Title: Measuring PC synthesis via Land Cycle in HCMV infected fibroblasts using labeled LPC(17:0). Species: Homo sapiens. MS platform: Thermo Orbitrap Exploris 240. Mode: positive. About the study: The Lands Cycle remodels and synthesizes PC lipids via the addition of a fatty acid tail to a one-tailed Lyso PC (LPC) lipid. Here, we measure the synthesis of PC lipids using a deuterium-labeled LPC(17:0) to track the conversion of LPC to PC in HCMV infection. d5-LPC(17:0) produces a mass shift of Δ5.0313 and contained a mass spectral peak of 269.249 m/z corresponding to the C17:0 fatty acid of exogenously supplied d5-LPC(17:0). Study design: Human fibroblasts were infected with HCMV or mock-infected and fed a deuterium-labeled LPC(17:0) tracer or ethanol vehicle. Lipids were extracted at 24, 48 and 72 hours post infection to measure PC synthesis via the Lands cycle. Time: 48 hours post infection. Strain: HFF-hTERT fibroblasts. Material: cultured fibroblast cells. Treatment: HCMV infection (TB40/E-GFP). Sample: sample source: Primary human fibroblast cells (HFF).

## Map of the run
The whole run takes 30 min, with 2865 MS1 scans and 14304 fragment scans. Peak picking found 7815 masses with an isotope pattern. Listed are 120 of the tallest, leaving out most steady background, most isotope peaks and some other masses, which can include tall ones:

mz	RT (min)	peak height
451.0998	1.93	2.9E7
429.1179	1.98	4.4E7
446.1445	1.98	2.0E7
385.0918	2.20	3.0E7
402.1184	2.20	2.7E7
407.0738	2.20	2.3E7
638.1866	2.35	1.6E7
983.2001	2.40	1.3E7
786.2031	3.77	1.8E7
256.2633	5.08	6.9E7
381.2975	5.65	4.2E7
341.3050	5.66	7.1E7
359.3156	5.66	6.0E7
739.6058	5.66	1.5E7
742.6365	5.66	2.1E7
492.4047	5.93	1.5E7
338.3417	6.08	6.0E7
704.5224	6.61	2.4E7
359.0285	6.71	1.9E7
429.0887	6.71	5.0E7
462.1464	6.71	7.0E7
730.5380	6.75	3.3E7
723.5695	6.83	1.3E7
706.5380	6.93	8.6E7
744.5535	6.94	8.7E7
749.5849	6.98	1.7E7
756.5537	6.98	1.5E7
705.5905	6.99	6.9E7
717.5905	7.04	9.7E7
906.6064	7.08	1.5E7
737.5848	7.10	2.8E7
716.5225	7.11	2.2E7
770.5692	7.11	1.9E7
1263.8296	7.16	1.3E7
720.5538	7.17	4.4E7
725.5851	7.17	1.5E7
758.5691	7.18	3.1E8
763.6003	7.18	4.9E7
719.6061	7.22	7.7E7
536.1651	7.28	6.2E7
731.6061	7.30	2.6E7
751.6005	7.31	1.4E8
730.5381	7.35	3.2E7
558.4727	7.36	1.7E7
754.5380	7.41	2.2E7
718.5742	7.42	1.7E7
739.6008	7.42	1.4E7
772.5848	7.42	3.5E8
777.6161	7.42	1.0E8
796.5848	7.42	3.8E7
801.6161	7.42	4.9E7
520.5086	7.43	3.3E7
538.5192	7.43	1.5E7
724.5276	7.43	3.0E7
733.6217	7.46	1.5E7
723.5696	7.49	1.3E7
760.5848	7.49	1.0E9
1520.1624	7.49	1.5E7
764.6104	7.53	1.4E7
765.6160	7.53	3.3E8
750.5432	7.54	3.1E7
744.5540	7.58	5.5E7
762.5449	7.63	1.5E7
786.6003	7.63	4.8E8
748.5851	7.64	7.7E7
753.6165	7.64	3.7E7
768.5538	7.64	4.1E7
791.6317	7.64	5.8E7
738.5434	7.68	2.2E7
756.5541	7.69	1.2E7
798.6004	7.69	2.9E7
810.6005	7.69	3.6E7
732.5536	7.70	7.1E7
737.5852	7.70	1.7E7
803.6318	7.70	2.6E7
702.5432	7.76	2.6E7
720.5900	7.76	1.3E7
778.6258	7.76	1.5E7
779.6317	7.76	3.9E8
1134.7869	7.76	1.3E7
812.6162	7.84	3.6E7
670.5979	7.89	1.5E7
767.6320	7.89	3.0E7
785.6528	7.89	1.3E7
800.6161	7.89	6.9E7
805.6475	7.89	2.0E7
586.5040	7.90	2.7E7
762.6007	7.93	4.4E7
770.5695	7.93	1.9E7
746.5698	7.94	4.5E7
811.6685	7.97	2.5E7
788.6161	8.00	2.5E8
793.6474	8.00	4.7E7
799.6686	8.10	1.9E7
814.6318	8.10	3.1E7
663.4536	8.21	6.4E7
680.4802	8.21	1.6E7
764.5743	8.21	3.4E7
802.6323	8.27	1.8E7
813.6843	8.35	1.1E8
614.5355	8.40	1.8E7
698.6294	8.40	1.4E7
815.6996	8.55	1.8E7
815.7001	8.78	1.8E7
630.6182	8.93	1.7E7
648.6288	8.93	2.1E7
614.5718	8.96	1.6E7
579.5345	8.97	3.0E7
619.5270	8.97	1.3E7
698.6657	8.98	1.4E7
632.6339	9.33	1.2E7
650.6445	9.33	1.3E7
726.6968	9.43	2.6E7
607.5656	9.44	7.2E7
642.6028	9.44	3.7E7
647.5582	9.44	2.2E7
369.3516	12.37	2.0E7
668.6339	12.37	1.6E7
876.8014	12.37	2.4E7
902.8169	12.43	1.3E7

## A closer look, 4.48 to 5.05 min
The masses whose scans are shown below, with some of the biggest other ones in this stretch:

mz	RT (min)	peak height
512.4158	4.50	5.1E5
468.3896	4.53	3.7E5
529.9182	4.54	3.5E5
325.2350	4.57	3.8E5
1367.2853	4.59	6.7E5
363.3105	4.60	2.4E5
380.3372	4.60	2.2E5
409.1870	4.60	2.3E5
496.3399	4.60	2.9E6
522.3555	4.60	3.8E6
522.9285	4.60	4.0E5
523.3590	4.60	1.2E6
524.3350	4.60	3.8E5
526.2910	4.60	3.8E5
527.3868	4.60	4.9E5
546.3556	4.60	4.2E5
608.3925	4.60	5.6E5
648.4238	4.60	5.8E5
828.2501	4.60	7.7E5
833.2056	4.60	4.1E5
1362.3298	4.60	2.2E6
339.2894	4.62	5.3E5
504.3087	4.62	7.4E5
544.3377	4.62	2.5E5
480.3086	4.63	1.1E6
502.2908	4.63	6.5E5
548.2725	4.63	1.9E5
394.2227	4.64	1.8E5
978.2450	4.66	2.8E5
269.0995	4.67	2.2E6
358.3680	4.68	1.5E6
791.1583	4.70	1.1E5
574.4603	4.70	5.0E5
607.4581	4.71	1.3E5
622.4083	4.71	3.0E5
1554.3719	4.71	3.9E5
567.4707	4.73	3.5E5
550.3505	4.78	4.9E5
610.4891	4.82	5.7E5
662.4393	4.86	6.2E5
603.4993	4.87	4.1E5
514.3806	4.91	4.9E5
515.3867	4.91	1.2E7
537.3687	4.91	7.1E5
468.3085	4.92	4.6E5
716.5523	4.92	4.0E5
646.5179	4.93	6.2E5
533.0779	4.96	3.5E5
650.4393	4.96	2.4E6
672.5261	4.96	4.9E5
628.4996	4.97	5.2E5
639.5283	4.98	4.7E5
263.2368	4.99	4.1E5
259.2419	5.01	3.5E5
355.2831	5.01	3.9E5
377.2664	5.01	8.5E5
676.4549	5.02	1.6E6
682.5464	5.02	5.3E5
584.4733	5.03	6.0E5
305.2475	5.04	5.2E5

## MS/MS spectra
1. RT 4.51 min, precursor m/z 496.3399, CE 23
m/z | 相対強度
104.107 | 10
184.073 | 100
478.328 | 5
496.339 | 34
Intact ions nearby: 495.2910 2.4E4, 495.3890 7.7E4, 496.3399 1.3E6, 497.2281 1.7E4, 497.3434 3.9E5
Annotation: Ion formula C24H51NO7P+; adduct and structure open. Class: Glycerophospholipids.
Peak formulas, by exact mass: 496.339 = C24H51NO7P+ (precursor); 478.328 = C24H49NO6P+ loss of H2O; 184.073 = C5H15NO4P+; 104.107 = C5H14NO+

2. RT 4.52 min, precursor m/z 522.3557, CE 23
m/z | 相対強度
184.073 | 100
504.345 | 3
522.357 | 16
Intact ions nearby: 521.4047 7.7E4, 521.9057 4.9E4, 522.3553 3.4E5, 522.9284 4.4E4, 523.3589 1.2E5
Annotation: Ion formula C26H53NO7P+; adduct and structure open. Class: Glycerophospholipids.
Peak formulas, by exact mass: 522.357 = C26H53NO7P+ (precursor); 184.073 = C5H15NO4P+

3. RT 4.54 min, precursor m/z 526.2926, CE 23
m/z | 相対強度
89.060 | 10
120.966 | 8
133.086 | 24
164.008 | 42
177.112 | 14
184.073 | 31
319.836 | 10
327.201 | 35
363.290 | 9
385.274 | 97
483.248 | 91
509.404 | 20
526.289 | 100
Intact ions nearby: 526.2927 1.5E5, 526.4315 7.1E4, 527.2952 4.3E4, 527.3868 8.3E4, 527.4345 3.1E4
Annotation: Tentative composition C25H46NNaO7P+. Class: Glycerophospholipids.
Peak formulas, by exact mass: 526.289 = C25H46NNaO7P+ (precursor); 483.248 = C23H41NaO7P+ loss of C2H5N; 363.290 = C23H39O3+ loss of C2H7NNaO4P; 164.008 = C2H8NNaO4P+

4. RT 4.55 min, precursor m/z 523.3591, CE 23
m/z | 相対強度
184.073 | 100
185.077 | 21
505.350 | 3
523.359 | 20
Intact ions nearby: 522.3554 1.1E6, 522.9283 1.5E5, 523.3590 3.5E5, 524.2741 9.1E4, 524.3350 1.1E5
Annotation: Ion formula C26H53NO7P+; adduct and structure open. The selected precursor is its M+1 isotope peak.

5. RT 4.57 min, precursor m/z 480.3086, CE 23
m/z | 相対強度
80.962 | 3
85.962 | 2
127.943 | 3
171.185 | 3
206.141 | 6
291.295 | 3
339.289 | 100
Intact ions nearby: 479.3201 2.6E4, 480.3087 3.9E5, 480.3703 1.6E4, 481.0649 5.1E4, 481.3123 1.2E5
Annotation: LPE 18:1, C23H46NO7P, [M+H]+; lysophosphatidylethanolamine by its class-specific fragments. Double-bond position and branching are not determined.
Peak formulas, by exact mass: 339.289 = C21H39O3+ loss of C2H8NO4P

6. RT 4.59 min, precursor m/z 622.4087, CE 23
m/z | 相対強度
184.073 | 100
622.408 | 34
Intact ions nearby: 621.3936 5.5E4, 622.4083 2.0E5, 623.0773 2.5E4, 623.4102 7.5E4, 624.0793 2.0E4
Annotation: Tentatively the lipid PC 23:1;O (C31H60NO9P, [M+H]+).
Peak formulas, by exact mass: 622.408 = C31H61NO9P+ (precursor); 184.073 = C5H15NO4P+

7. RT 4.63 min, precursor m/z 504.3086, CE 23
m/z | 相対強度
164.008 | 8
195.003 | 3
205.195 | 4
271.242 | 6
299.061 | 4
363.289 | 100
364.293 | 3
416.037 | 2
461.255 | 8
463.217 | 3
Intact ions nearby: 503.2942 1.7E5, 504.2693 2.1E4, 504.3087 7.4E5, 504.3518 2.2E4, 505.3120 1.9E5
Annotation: Comes out with scan 3, and the two masses fit one molecule, C25H46NO7P, as [M+Na]+ there and [M+H]+ here. Fragments are those of a lysophosphatidylethanolamine. Mass fits LPE 20:3, C25H46NO7P, as [M+H]+. Double-bond position and branching are not determined.
Peak formulas, by exact mass: 363.289 = C23H39O3+ loss of C2H8NO4P; 271.242 = C20H31+

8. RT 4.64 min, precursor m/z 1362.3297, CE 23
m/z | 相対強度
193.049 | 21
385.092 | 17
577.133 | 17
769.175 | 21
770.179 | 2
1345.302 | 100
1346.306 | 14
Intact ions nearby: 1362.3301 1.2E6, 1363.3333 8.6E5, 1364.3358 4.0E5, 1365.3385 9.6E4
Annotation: [M+NH4]+ of C70H56O28; a weak lead is O=C1OCCOC(=O)c2ccc(cc2)C(=O)OCCOC(=O)c2ccc(cc2)C(=O)OCCOC(=O)c2ccc(cc2)C(=O)OCCOC(=O)c2ccc(cc2)C(=O)OCCOC(=O)c2ccc(cc2)C(=O)OCCOC(=O)c2ccc(cc2)C(=O)OCCOC(=O)c2ccc1cc2 or something close to it.
Ranked candidates for C70H56O28 [M+NH4]+: O=C1OCCOC(=O)c2ccc(cc2)C(=O)OCCOC(=O)c2ccc(cc2)C(=O)OCCOC(=O)c2ccc(cc2)C(=O)OCCOC(=O)c2ccc(cc2)C(=O)OCCOC(=O)c2ccc(cc2)C(=O)OCCOC(=O)c2ccc(cc2)C(=O)OCCOC(=O)c2ccc1cc2 (0.18); other (0.82)
Peak formulas, by exact mass: 1345.302 = C70H57O28+ loss of NH3; 385.092 = C20H17O8+; 193.049 = C10H9O4+

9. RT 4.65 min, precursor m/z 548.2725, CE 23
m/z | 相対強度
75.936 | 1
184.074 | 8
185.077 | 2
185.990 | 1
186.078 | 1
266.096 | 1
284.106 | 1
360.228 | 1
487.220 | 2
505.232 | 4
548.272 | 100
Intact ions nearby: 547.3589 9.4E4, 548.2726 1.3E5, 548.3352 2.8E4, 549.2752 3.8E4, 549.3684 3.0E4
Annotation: Appears at about the same time as scan 7, and the two masses fit one molecule, C25H46NO7P, as [M+H]+ there and [M+2Na-H]+ here. Going by this scan only: Ion formula C27H44NNaO7P+; adduct and structure open. Class: Glycerophospholipids. A better scan would help confirm this.
Peak formulas, by exact mass: 548.272 = C27H44NNaO7P+ (precursor); 505.232 = C25H39NaO7P+ loss of C2H5N; 360.228 = C22H32O4+•; 284.106 = C20H14NO+; 266.096 = C20H12N+

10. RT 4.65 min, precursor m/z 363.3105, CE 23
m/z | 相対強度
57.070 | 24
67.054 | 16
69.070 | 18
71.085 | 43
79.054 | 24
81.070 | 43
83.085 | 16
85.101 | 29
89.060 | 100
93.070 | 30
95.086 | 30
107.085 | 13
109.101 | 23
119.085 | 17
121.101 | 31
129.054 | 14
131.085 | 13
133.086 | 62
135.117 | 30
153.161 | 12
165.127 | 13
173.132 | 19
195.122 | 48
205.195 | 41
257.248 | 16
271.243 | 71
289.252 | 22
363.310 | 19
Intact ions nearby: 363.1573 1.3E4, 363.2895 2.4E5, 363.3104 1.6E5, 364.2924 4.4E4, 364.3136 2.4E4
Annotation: Tentative composition C20H43O5+. Class: Organooxygen compounds. The spectrum may be mixed.
Ranked candidates for C20H42O5 [M+H]+: 3,6,9,12-Tetraoxatetracosan-1-ol, CCCCCCCCCCCCOCCOCCOCCOCCO (0.14); other (0.86)
Peak formulas, by exact mass: 363.310 = C20H43O5+ (precursor); 257.248 = C16H33O2+ loss of C4H10O3; 195.122 = C8H19O5+ loss of C12H24; 173.132 = C13H17+; 165.127 = C11H17O+; 135.117 = C10H15+; 131.085 = C10H11+; 129.054 = C6H9O3+; 121.101 = C9H13+; 119.085 = C9H11+; 109.101 = C8H13+; 107.085 = C8H11+; 95.086 = C7H11+; 93.070 = C7H9+; 85.101 = C6H13+; 83.085 = C6H11+; 81.070 = C6H9+; 79.054 = C6H7+; 71.085 = C5H11+; 69.070 = C5H9+; 67.054 = C5H7+; 57.070 = C4H9+

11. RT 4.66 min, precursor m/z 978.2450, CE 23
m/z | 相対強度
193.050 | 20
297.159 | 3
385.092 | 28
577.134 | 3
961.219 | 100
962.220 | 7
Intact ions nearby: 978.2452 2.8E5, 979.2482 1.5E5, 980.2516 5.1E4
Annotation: [M+NH4]+ of C50H40O20, probably O=C1OCCOC(=O)c2ccc(cc2)C(=O)OCCOC(=O)c2ccc(cc2)C(=O)OCCOC(=O)c2ccc(cc2)C(=O)OCCOC(=O)c2ccc(cc2)C(=O)OCCOC(=O)c2ccc1cc2.
Ranked candidates for C50H40O20 [M+NH4]+: O=C1OCCOC(=O)c2ccc(cc2)C(=O)OCCOC(=O)c2ccc(cc2)C(=O)OCCOC(=O)c2ccc(cc2)C(=O)OCCOC(=O)c2ccc(cc2)C(=O)OCCOC(=O)c2ccc1cc2 (0.80); other (0.20)
Peak formulas, by exact mass: 961.219 = C50H41O20+ loss of NH3; 385.092 = C20H17O8+; 193.050 = C10H9O4+

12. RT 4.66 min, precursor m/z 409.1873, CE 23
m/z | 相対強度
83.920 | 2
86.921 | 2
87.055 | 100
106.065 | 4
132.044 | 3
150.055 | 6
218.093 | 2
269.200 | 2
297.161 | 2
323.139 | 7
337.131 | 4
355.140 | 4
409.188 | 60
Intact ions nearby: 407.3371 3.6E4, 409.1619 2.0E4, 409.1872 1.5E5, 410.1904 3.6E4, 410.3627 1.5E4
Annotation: Likely formula C22H24N4O4 ([M+H]+, ion C22H25N4O4+).
Peak formulas, by exact mass: 409.188 = C22H25N4O4+ (precursor); 355.140 = C18H19N4O4+ loss of C4H6; 323.139 = C19H19N2O3+ loss of C3H6N2O; 150.055 = C8H8NO2+; 106.065 = C7H8N+; 87.055 = C3H7N2O+

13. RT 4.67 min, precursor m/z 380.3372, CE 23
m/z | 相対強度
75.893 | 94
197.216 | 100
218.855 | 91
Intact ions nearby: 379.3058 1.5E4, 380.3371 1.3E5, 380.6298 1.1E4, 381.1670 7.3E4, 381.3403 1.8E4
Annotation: Tentative composition C20H46NO5+. This ion alone may not settle the call.

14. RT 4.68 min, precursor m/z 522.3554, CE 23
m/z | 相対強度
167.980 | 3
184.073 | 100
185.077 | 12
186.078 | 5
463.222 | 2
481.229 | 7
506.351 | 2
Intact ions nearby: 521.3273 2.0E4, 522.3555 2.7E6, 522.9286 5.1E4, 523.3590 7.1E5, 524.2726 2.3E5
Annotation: Ion formula C26H53NO7P+; adduct and structure open. Class: Glycerophospholipids. A better scan would help confirm this.
Peak formulas, by exact mass: 184.073 = C5H15NO4P+

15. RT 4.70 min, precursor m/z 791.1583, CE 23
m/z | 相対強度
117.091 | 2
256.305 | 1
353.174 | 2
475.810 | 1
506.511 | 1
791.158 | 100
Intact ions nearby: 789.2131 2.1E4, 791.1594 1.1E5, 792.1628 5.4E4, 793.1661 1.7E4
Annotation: Tentative composition C40H32NaO16+. This ion alone may not settle the call.

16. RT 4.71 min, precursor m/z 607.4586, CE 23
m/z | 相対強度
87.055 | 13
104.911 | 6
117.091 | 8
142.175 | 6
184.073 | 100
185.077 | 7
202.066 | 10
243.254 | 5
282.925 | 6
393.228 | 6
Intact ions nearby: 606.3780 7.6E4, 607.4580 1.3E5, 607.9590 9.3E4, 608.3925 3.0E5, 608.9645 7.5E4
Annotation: Unknown. The spectrum may be mixed.

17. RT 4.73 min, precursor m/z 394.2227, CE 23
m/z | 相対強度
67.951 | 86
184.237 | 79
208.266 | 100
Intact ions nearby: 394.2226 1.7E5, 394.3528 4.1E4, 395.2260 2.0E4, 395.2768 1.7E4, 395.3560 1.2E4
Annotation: Tentative composition C21H32NO6+. A better scan would help confirm this. Some main peaks are unassigned, so the spectrum may be mixed.

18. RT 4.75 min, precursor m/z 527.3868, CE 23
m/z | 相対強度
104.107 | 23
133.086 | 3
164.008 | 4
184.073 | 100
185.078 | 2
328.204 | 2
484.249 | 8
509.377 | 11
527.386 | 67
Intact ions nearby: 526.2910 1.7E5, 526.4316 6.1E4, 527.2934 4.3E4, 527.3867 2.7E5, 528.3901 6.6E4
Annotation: Losses from the precursor: H2O to 509.377. Tentative formulas, best first: C29H55N2O4S+ 0.19.

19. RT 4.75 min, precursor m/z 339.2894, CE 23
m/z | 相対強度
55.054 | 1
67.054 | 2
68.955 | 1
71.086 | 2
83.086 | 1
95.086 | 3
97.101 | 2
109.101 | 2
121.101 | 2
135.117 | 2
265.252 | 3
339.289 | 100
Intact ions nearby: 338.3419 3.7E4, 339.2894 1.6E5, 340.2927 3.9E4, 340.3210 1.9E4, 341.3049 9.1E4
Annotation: Ion formula C21H39O3+; adduct and structure open. Class: Glycerolipids.
Peak formulas, by exact mass: 339.289 = C21H39O3+ (precursor); 265.252 = C18H33O+ loss of C3H6O2; 135.117 = C10H15+; 121.101 = C9H13+; 109.101 = C8H13+; 97.101 = C7H13+; 95.086 = C7H11+; 83.086 = C6H11+; 71.086 = C5H11+; 67.054 = C5H7+; 55.054 = C4H7+

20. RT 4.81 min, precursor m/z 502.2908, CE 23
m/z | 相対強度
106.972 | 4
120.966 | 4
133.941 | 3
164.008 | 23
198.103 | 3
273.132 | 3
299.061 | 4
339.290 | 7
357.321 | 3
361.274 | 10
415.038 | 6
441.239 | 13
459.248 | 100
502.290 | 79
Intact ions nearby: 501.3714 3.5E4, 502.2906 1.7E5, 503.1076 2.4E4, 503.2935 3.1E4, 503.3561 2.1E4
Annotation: This mass peaks at the same time as that of scan 5, and the two masses fit one molecule, C23H46NO7P, as [M+H]+ there and [M+Na]+ here. Lipid LPE 18:1 (C23H46NO7P, [M+Na]+), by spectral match. (lysophosphatidylethanolamine).
Peak formulas, by exact mass: 502.290 = C23H46NNaO7P+ (precursor); 459.248 = C21H41NaO7P+ loss of C2H5N; 441.239 = C21H39NaO6P+ loss of C2H7NO; 339.290 = C21H39O3+ loss of C2H7NNaO4P; 164.008 = C2H8NNaO4P+

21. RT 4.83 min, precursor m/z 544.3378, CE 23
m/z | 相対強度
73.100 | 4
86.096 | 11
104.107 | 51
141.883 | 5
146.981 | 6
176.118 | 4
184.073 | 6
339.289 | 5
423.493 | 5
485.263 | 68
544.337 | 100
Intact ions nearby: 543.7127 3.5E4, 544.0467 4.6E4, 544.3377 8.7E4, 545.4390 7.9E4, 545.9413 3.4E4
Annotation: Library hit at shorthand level: LPC 18:1 | C26H52NO7P | [M+Na]+. (lysophosphatidylcholine).
Peak formulas, by exact mass: 544.337 = C26H52NNaO7P+ (precursor); 485.263 = C23H43NaO7P+ loss of C3H9N; 339.289 = C21H39O3+; 146.981 = C2H5NaO4P+; 104.107 = C5H14NO+; 86.096 = C5H12N+

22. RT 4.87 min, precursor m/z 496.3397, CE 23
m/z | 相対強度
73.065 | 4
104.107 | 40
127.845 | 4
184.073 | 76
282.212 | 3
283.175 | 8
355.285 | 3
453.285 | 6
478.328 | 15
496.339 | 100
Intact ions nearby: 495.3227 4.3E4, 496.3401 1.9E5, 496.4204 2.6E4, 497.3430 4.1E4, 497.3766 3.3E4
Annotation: Fragments are those of a lysophosphatidylcholine. Mass fits LPC 16:0, C24H50NO7P, as [M+H]+.
Peak formulas, by exact mass: 496.339 = C24H51NO7P+ (precursor); 478.328 = C24H49NO6P+ loss of H2O; 355.285 = C21H39O4+; 184.073 = C5H15NO4P+; 104.107 = C5H14NO+; 73.065 = C4H9O+

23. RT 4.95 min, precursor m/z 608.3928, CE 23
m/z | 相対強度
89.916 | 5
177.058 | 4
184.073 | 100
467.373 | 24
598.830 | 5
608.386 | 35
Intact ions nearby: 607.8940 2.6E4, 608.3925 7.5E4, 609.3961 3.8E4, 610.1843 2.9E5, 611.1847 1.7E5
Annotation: Tentative composition C30H59NO9P+.
Peak formulas, by exact mass: 608.386 = C30H59NO9P+ (precursor); 467.373 = C28H51O5+ loss of C2H8NO4P; 184.073 = C5H15NO4P+

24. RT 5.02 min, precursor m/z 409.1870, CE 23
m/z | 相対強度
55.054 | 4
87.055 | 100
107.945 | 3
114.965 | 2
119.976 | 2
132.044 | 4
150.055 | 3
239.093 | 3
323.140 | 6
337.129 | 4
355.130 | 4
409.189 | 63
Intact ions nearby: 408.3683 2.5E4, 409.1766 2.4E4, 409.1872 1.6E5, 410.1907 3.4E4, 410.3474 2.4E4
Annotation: Likely formula C22H24N4O4 ([M+H]+, ion C22H25N4O4+).
Peak formulas, by exact mass: 409.189 = C22H25N4O4+ (precursor); 337.129 = C18H17N4O3+ loss of C4H8O; 323.140 = C19H19N2O3+ loss of C3H6N2O; 132.044 = C8H6NO+; 87.055 = C3H7N2O+; 55.054 = C4H7+

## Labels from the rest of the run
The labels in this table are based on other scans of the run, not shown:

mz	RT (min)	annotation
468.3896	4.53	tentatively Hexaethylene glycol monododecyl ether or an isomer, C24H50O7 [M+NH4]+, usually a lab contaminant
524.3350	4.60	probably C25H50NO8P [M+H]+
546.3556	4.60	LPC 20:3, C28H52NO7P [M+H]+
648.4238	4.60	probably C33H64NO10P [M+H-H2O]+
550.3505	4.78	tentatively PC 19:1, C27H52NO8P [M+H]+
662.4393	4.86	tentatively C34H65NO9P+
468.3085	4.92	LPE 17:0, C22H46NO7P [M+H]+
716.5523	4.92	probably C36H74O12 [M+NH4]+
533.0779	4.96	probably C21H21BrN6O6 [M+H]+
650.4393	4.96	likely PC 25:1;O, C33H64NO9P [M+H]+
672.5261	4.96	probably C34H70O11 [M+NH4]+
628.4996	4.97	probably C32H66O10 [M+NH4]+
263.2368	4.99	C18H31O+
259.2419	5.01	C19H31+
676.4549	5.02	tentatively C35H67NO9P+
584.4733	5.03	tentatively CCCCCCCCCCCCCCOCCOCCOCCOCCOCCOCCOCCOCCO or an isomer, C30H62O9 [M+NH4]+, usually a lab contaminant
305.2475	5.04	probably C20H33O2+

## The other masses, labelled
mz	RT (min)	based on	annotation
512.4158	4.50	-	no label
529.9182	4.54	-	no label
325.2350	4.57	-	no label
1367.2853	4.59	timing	probably [M+Na]+ of the molecule that gives 1362.3298 (C70H56O28)
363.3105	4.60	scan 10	tentatively C20H43O5+ (the spectrum may be mixed)
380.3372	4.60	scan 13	tentatively C20H46NO5+
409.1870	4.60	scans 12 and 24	probably C22H24N4O4 [M+H]+
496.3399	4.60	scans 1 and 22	LPC 16:0, C24H50NO7P [M+H]+
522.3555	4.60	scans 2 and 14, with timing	probably [M+H]+ of the molecule that gives 544.3377 (putatively LPC 18:1)
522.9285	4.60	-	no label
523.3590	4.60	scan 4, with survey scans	probably an isotope peak of 522.3555
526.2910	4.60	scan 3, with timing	probably [M+Na]+ of the molecule that gives 504.3087 (LPE 20:3)
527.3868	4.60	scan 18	no label
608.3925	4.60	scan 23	tentatively C30H59NO9P+
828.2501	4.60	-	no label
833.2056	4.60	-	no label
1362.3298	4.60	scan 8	tentatively O=C1OCCOC(=O)c2ccc(cc2)C(=O)OCCOC(=O)c2ccc(cc2)C(=O)OCCOC(=O)c2ccc(cc2)C(=O)OCCOC(=O)c2ccc(cc2)C(=O)OCCOC(=O)c2ccc(cc2)C(=O)OCCOC(=O)c2ccc(cc2)C(=O)OCCOC(=O)c2ccc1cc2 or an isomer, C70H56O28 [M+NH4]+
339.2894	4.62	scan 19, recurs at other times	C21H39O3+ (perhaps background, or a peak's tail)
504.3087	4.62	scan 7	LPE 20:3, C25H46NO7P [M+H]+
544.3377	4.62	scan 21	putatively LPC 18:1, C26H52NO7P [M+Na]+
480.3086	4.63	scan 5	LPE 18:1, C23H46NO7P [M+H]+
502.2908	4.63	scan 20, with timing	probably [M+Na]+ of the molecule that gives 480.3086 (LPE 18:1)
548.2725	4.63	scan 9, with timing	probably C27H44NNaO7P+, though it may just be [M+2Na-H]+ of the molecule that gives 504.3087 (LPE 20:3)
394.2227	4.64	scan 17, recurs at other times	tentatively C21H32NO6+ (the spectrum may be mixed) (perhaps background, or a peak's tail)
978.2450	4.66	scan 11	likely O=C1OCCOC(=O)c2ccc(cc2)C(=O)OCCOC(=O)c2ccc(cc2)C(=O)OCCOC(=O)c2ccc(cc2)C(=O)OCCOC(=O)c2ccc(cc2)C(=O)OCCOC(=O)c2ccc1cc2, C50H40O20 [M+NH4]+, usually a lab contaminant
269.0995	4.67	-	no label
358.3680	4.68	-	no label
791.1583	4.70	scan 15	tentatively C40H32NaO16+
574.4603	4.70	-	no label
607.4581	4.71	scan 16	no label
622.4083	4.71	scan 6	tentatively PC 23:1;O, C31H60NO9P [M+H]+
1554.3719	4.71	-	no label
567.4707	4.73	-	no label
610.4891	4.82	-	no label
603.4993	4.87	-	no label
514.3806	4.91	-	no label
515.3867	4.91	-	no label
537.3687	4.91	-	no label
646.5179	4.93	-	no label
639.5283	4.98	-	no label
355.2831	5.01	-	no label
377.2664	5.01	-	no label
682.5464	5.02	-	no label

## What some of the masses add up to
- At 4.60 min, 2 masses probably come from one molecule, tentatively O=C1OCCOC(=O)c2ccc(cc2)C(=O)OCCOC(=O)c2ccc(cc2)C(=O)OCCOC(=O)c2ccc(cc2)C(=O)OCCOC(=O)c2ccc(cc2)C(=O)OCCOC(=O)c2ccc(cc2)C(=O)OCCOC(=O)c2ccc(cc2)C(=O)OCCOC(=O)c2ccc1cc2 or an isomer (C70H56O28): 1362.3298 [M+NH4]+ and 1367.2853 [M+Na]+.
- At 4.62 min, 2 masses probably come from one molecule, LPE 20:3 (C25H46NO7P): 504.3087 [M+H]+ and 526.2910 [M+Na]+.
- At 4.62 min, 2 masses probably come from one molecule, putatively LPC 18:1 (C26H52NO7P): 544.3377 [M+Na]+ and 522.3555 [M+H]+.
- At 4.63 min, 2 masses probably come from one molecule, LPE 18:1 (C23H46NO7P): 480.3086 [M+H]+ and 502.2908 [M+Na]+.